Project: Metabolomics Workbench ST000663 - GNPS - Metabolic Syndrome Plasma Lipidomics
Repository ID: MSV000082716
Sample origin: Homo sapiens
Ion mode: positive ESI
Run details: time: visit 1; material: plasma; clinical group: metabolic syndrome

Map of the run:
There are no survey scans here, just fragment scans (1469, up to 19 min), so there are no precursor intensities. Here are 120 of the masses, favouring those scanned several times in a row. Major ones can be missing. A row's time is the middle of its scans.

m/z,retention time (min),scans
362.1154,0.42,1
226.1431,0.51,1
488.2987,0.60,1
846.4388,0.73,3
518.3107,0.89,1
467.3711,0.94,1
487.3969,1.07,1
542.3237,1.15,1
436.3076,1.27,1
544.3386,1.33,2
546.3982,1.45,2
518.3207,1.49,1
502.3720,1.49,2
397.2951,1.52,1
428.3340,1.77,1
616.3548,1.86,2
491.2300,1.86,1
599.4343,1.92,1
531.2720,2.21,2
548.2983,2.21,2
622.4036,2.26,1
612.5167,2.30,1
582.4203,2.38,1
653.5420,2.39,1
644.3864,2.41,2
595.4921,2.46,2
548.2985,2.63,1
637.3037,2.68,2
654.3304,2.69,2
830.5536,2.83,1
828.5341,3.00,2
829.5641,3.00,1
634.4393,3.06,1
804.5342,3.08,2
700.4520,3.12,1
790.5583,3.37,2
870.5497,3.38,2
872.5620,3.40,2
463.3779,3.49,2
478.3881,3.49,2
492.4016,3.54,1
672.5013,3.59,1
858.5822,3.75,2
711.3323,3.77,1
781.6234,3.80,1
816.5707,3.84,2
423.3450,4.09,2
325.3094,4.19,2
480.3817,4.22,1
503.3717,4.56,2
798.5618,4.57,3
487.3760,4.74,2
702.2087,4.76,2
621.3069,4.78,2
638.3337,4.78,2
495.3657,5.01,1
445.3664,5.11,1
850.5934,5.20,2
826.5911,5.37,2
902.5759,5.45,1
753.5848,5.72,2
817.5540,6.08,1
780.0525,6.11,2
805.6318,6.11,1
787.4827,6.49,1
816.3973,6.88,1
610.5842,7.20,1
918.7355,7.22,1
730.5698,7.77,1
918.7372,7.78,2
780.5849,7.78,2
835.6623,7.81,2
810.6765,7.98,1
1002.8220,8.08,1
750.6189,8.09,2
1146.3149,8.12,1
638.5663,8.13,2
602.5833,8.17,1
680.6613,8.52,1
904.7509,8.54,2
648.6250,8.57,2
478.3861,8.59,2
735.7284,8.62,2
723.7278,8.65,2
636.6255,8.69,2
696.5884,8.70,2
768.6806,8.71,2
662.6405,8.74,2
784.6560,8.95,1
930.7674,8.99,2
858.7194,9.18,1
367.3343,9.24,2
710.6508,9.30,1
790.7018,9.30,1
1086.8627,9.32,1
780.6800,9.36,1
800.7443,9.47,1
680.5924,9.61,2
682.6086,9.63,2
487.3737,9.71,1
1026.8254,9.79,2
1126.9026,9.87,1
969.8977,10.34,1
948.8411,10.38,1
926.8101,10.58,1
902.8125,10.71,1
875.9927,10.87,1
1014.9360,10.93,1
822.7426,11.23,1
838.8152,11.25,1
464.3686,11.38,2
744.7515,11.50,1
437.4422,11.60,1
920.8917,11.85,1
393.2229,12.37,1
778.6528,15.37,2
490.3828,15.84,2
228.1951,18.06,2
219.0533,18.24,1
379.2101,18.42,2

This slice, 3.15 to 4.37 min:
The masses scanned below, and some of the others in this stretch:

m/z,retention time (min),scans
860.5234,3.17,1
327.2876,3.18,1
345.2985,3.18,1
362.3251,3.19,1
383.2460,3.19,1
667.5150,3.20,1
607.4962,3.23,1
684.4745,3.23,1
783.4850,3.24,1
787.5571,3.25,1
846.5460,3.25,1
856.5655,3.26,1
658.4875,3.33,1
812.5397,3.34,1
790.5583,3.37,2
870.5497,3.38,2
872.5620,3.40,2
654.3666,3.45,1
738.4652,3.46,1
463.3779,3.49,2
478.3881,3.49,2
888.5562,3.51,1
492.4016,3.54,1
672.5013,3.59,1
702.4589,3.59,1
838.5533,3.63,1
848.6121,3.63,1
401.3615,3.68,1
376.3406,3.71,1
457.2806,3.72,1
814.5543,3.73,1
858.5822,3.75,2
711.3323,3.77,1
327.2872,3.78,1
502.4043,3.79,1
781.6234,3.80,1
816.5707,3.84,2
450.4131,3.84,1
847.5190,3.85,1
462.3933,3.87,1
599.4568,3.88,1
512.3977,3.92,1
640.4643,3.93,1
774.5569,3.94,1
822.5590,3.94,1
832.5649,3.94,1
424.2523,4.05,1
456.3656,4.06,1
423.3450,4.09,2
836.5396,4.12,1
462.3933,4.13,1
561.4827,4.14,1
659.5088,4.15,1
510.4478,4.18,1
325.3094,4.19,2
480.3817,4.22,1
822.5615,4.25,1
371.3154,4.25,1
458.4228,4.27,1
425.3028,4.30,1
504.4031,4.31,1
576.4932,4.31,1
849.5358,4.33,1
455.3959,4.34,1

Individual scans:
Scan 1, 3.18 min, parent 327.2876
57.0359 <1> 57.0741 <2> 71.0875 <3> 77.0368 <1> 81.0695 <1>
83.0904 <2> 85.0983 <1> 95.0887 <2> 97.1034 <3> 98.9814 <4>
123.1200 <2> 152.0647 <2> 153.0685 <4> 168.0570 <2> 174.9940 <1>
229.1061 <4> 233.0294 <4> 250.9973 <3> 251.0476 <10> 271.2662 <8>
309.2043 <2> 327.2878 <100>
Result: Tentative composition C20H39O3+. This scan alone may not settle the call.

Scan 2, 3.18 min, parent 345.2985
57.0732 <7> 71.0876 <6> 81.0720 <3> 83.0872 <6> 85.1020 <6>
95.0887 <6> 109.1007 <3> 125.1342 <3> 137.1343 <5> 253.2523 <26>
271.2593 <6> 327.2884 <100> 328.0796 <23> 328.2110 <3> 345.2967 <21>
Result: Tentatively the lipid MG 17:0 (C20H40O4, [M+H]+). This scan alone may not settle the call. (p = 0.58).
Fragment ions: 85.1020: C6H13+ | 253.2523: C17H33O+ (loss of C3H8O3) | 327.2884: C20H39O3+ (loss of H2O) | 345.2967: C20H41O4+ (precursor)

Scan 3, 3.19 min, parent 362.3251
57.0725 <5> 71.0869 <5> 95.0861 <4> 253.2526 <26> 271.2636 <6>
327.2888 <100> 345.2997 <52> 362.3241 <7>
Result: Appears at about the same time as scan 2, and together they fit one molecule, C20H40O4, as [M+H]+ there and [M+NH4]+ here. Probably MG 17:0, C20H40O4, as [M+NH4]+. (p = 0.83).
Fragment ions: 95.0861: C7H11+ | 253.2526: C17H33O+ | 271.2636: C17H35O2+ (loss of C3H9NO2) | 327.2888: C20H39O3+ (loss of H2O + NH3) | 345.2997: C20H41O4+ (loss of NH3) | 362.3241: C20H44NO4+ (precursor)

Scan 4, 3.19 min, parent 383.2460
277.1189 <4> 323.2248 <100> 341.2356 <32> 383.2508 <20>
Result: Losses from the precursor: C2H2O to 341.2356, C2H4O2 to 323.2248.

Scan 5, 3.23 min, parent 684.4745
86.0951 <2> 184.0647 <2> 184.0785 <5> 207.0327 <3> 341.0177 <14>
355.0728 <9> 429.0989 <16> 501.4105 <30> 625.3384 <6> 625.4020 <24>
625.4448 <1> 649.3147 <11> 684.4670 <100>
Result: Losses from the precursor: C3H9N to 625.4020. Low-mass fragments fit 86.0951 C5H12N+.

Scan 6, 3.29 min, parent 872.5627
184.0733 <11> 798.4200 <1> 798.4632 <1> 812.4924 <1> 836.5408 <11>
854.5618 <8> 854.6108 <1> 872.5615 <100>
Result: Tentative composition C46H83NO12P+. (p = 0.53).
Fragment ions: 184.0733: C5H15NO4P+ | 836.5408: C46H79NO10P+ (loss of 2 H2O) | 872.5615: C46H83NO12P+ (precursor)

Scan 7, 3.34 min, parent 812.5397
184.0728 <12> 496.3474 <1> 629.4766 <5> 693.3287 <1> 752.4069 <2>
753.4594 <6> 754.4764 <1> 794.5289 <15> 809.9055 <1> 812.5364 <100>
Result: Probably PC 36:5;O2, C44H78NO10P, as [M+H]+. (p = 0.72).
Fragment ions: 184.0728: C5H15NO4P+ | 794.5289: C44H77NO9P+ (loss of H2O) | 812.5364: C44H79NO10P+ (precursor)

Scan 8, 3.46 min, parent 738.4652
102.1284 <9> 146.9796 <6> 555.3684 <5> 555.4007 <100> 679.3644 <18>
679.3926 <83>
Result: Losses from the precursor: C3H9N to 679.3926. Low-mass fragments fit 102.1284 C6H16N+.

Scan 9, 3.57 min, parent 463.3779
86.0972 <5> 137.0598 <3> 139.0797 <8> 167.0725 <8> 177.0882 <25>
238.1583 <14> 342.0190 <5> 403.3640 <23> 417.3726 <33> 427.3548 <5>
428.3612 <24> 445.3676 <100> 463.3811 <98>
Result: Ion C29H51O4+, likely [M+H]+ of C29H50O4; structure open. This scan alone may not settle the call. (p = 0.70).
Fragment ions: 417.3726: C28H49O2+ (loss of CH2O2) | 427.3548: C29H47O2+ (loss of 2 H2O) | 428.3612: C29H48O2+• | 445.3676: C29H49O3+ (loss of H2O) | 463.3811: C29H51O4+ (precursor)
Chance of each structure for C29H50O4 [M+H]+: Alpha-Tocospiro A, CC(=O)C1(O)C(C)=C(C)C(=O)C12CCC(C)(CCCC(C)CCCC(C)CCCC(C)C)O2, p=0.17 | CC1=C(C)C(=O)C2(CCC(C)(CCCC(C)CCCC(C)CCCC(C)C)O2)C(C)(O)C1=O, p=0.04 | CC1=C(C)C2(OO)OC(C)(CCCC(C)CCCC(C)CCCC(C)C)CCC2=C(C)C1=O, p=0.03 | CC(=O)C12OC(C)(CCCC(C)CCCC(C)CCCC(C)C)CCC1(O)C(=O)C(C)=C2C, p=0.03 | CC1=C2CCC(C)(CCCC(C)CCCC(C)CCCC(C)C)OC23OC3(C)C(C)(O)C1=O, p=0.03 | none of these, p=0.70

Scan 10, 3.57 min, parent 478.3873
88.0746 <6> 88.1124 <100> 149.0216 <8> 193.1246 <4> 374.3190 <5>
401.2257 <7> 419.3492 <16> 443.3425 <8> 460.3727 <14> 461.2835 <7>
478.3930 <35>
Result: Tentative composition C29H52NO4+. (p = 0.56).
Fragment ions: 88.0746: C4H10NO+ | 88.1124: C5H14N+ | 419.3492: C27H47O3+ (loss of C2H5NO) | 478.3930: C29H52NO4+ (precursor)

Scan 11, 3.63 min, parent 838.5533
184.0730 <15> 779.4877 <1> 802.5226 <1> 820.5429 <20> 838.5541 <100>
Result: Ion C46H81NO10P+, likely [M+H]+ of C46H80NO10P; structure open. (p = 0.78). Likely class: Glycerophospholipids.
Fragment ions: 184.0730: C5H15NO4P+ | 779.4877: C43H72O10P+ (loss of C3H9N) | 820.5429: C46H79NO9P+ (loss of H2O) | 838.5541: C46H81NO10P+ (precursor)

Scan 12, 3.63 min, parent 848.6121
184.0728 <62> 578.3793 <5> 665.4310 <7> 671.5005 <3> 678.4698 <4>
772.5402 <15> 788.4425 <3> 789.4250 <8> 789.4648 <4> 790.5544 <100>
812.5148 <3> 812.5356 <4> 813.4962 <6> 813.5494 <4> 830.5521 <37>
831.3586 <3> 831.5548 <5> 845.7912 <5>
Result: Tentative composition C49H87NO8P+. (p = 0.80). Likely class: Glycerophospholipids.
Fragment ions: 184.0728: C5H15NO4P+ | 578.3793: C29H57NO8P+ | 772.5402: C46H77O7P+• | 790.5544: C46H79O8P+•

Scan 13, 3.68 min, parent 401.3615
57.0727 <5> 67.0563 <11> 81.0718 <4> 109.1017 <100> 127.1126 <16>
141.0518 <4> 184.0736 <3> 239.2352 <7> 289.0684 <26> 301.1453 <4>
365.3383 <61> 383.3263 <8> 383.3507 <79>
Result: Ion C24H49O4+, likely [M+H]+ of C24H48O4; structure open. (p = 0.98). Likely class: Fatty Acyls.
Fragment ions: 109.1017: C8H13+ | 127.1126: C8H15O+ | 239.2352: C16H31O+ | 365.3383: C24H45O2+ (loss of 2 H2O) | 383.3507: C24H47O3+ (loss of H2O)

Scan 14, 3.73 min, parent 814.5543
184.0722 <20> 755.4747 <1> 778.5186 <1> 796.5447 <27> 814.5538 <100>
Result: Tentative composition C44H81NO10P+. (p = 0.83). Likely class: Glycerophospholipids.
Fragment ions: 184.0722: C5H15NO4P+ | 796.5447: C44H79NO9P+ (loss of H2O) | 814.5538: C44H81NO10P+ (precursor)

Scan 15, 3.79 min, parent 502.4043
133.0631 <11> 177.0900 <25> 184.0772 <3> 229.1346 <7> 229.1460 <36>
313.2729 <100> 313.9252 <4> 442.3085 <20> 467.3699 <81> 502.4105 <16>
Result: Ion formula C28H56NO6+; adduct and structure open. (p = 0.99). Likely class: Glycerolipids.
Fragment ions: 177.0900: C11H13O2+ | 229.1460: C15H19NO+• | 313.2729: C19H37O3+ | 467.3699: C28H51O5+ (loss of H2O + NH3) | 502.4105: C28H56NO6+ (precursor)

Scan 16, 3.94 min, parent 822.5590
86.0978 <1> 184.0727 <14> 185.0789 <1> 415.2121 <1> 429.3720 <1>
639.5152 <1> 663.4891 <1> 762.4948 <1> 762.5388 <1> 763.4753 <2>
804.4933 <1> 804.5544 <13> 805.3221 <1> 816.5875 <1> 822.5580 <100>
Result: Probably PC 38:6;O, C46H80NO9P, as [M+H]+. (p = 0.79).
Fragment ions: 184.0727: C5H15NO4P+ | 415.2121: C24H31O6+ | 429.3720: C29H49O2+ | 663.4891: C43H68O3P+ | 762.5388: C44H77NO7P+ (loss of C2H4O2) | 804.5544: C46H79NO8P+ (loss of H2O) | 822.5580: C46H81NO9P+ (precursor)

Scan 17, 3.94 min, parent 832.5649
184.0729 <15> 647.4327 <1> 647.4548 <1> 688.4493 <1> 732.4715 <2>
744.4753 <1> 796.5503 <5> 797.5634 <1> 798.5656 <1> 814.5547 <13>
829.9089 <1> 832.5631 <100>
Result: Ion formula C44H83NO11P+; adduct and structure open. This ion alone may not settle the call. (p = 0.90).
Fragment ions: 184.0729: C5H15NO4P+ | 688.4493: C36H67NO9P+ | 732.4715: C42H69O8P+• | 744.4753: C39H71NO10P+ (loss of C5H12O) | 796.5503: C44H79NO9P+ (loss of 2 H2O) | 814.5547: C44H81NO10P+ (loss of H2O) | 832.5631: C44H83NO11P+ (precursor)

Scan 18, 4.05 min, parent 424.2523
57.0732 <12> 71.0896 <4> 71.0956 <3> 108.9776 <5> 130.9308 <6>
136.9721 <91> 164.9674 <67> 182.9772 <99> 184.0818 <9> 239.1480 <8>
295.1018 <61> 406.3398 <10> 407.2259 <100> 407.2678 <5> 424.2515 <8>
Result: Ion C20H42NO4S2+, likely [M+NH4]+ of C20H38O4S2; structure open. (p = 0.95).
Fragment ions: 108.9776: C2H5OS2+ | 136.9721: C3H5O2S2+ | 164.9674: C4H5O3S2+ | 182.9772: C4H7O4S2+ | 295.1018: C12H23O4S2+ | 407.2259: C20H39O4S2+ (loss of NH3) | 424.2515: C20H42NO4S2+ (precursor)
Chance of each structure for C20H38O4S2 [M+NH4]+: CCCCC(CC)COC(=O)CSSCC(=O)OCC(CC)CCCC, p=0.29 | CC(C)CCCCCOC(=O)CSSCC(=O)OCCCCCC(C)C, p=0.14 | octyl 2-[(2-octoxy-2-oxoethyl)disulfanyl]acetate, CCCCCCCCOC(=O)CSSCC(=O)OCCCCCCCC, p=0.07 | CCCCC(C)CCOC(=O)CSSCC(=O)OCCC(C)CCCC, p=0.04 | CC(C)CCC(C)COC(=O)CSSCC(=O)OCC(C)CCC(C)C, p=0.03 | none of these, p=0.43

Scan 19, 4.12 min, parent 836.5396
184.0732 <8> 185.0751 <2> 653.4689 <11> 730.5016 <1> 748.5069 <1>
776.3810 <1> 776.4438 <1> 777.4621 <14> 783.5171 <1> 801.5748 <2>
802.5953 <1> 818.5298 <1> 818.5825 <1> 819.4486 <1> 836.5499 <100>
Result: Tentatively the lipid PC 36:4;O2 (C44H80NO10P, [M+Na]+). This ion alone may not settle the call. (p = 0.54).
Fragment ions: 777.4621: C41H71NaO10P+ (loss of C3H9N) | 818.5298: C44H78NNaO9P+ (loss of H2O)

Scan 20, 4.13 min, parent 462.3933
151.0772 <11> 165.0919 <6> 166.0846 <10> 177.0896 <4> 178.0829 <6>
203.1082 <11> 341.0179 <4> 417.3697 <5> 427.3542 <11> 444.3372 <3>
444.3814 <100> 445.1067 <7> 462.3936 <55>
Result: Ion formula C29H52NO3+; adduct and structure open. This scan alone may not settle the call. (p = 0.92).
Fragment ions: 165.0919: C10H13O2+ | 417.3697: C28H49O2+ (loss of CH3NO) | 427.3542: C29H47O2+ (loss of H2O + NH3) | 444.3814: C29H50NO2+ (loss of H2O) | 462.3936: C29H52NO3+ (precursor)

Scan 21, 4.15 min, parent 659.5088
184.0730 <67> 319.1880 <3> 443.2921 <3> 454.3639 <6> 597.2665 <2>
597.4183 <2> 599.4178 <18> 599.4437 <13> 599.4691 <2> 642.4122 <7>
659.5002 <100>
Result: Fragments are those of a sphingomyelin. Mass fits SM 31:2;O2, C36H71N2O6P, as [M+H]+. Only the total of carbons and double bonds is known.
Fragment ions: 184.0730: C5H15NO4P+ | 443.2921: C24H44O5P+ | 454.3639: C23H53NO5P+ | 599.4437: C34H64O6P+ (loss of C2H8N2)

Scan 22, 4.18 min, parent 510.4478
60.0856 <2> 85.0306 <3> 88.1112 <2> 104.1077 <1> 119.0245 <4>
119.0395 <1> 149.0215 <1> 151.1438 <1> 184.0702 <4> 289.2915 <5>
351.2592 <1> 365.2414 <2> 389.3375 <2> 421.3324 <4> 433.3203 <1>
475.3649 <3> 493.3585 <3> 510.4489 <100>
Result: Low-mass fragments fit 104.1077 C5H14NO+, 88.1112 C5H14N+.

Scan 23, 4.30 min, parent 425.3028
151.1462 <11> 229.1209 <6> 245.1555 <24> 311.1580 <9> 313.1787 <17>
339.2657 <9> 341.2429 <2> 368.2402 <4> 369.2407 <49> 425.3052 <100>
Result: Tentative composition C28H41O3+. (p = 0.87).
Fragment ions: 229.1209: C15H17O2+ | 313.1787: C20H25O3+ | 339.2657: C24H35O+ (loss of C4H6O2) | 369.2407: C24H33O3+ (loss of C4H8) | 425.3052: C28H41O3+ (precursor)

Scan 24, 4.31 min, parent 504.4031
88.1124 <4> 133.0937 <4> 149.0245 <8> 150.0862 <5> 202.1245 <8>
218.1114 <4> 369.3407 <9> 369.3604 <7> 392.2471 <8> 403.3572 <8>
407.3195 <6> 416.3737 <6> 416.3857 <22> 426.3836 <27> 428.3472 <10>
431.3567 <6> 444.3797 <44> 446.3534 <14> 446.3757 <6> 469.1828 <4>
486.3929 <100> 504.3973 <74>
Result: Losses from the precursor: H2O to 486.3929. Formula candidates: C31H54NO4+ 0.87. The first would be C31H53NO4 as [M+H]+. If C31H54NO4+: fragment formulas: 486.3929 C31H52NO3+, 444.3797 C29H50NO2+, 416.3737 C24H50NO4+, 403.3572 C27H47O2+.

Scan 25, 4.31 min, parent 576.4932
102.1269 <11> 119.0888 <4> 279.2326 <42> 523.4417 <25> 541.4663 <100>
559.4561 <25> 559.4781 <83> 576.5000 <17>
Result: Ion formula C36H66NO4+; adduct and structure open. This scan alone may not settle the call.

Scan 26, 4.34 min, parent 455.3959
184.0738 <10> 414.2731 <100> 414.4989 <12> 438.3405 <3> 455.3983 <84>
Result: Tentative composition C30H51N2O+. This ion alone may not settle the call.

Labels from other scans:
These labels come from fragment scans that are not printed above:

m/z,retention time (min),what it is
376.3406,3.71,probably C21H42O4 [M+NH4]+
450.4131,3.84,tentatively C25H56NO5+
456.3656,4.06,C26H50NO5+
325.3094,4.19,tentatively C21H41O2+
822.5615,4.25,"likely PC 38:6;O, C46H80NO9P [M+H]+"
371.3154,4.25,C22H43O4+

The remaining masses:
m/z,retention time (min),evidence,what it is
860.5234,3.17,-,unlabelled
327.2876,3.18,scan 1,tentatively C20H39O3+
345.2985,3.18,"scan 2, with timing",probably [M+H]+ of the molecule that gives 362.3251 (likely MG 17:0)
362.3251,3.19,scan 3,"likely MG 17:0, C20H40O4 [M+NH4]+"
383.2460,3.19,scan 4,unlabelled
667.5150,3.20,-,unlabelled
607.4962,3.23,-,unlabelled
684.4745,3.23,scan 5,unlabelled
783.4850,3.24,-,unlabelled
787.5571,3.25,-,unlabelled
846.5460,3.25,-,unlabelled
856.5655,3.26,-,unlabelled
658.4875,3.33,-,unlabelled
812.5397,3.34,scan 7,"likely PC 36:5;O2, C44H78NO10P [M+H]+"
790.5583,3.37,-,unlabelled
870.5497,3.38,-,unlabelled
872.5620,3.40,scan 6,tentatively C46H83NO12P+
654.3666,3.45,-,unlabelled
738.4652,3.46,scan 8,unlabelled
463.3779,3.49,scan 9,probably C29H50O4 [M+H]+
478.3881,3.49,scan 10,tentatively C29H52NO4+
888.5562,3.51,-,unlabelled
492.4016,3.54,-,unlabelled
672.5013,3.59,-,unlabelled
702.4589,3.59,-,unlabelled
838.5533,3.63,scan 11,probably C46H80NO10P [M+H]+
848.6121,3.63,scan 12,tentatively C49H87NO8P+
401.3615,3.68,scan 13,probably C24H48O4 [M+H]+
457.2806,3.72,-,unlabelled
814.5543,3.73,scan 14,tentatively C44H81NO10P+
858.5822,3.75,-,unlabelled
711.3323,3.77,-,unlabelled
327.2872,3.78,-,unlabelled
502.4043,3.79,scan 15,C28H56NO6+
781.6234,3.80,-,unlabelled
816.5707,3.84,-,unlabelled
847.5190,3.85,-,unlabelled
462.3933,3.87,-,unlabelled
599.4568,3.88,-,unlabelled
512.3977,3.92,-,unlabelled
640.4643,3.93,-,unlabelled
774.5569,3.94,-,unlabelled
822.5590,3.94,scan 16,"likely PC 38:6;O, C46H80NO9P [M+H]+"
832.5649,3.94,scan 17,probably C44H83NO11P+
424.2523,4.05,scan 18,probably C20H38O4S2 [M+NH4]+
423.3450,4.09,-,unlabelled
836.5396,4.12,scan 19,"tentatively PC 36:4;O2, C44H80NO10P [M+Na]+"
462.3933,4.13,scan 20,probably C29H52NO3+
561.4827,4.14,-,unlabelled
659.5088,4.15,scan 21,"SM 31:2;O2, C36H71N2O6P [M+H]+"
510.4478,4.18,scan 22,unlabelled
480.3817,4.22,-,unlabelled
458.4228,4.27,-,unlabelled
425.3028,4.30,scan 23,tentatively C28H41O3+
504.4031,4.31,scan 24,unlabelled
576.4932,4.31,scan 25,probably C36H66NO4+
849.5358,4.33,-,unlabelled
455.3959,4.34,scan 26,tentatively C30H51N2O+

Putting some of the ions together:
- At 3.19 min, 2 masses probably come from one molecule, likely MG 17:0 (C20H40O4): 362.3251 [M+NH4]+ and 345.2985 [M+H]+.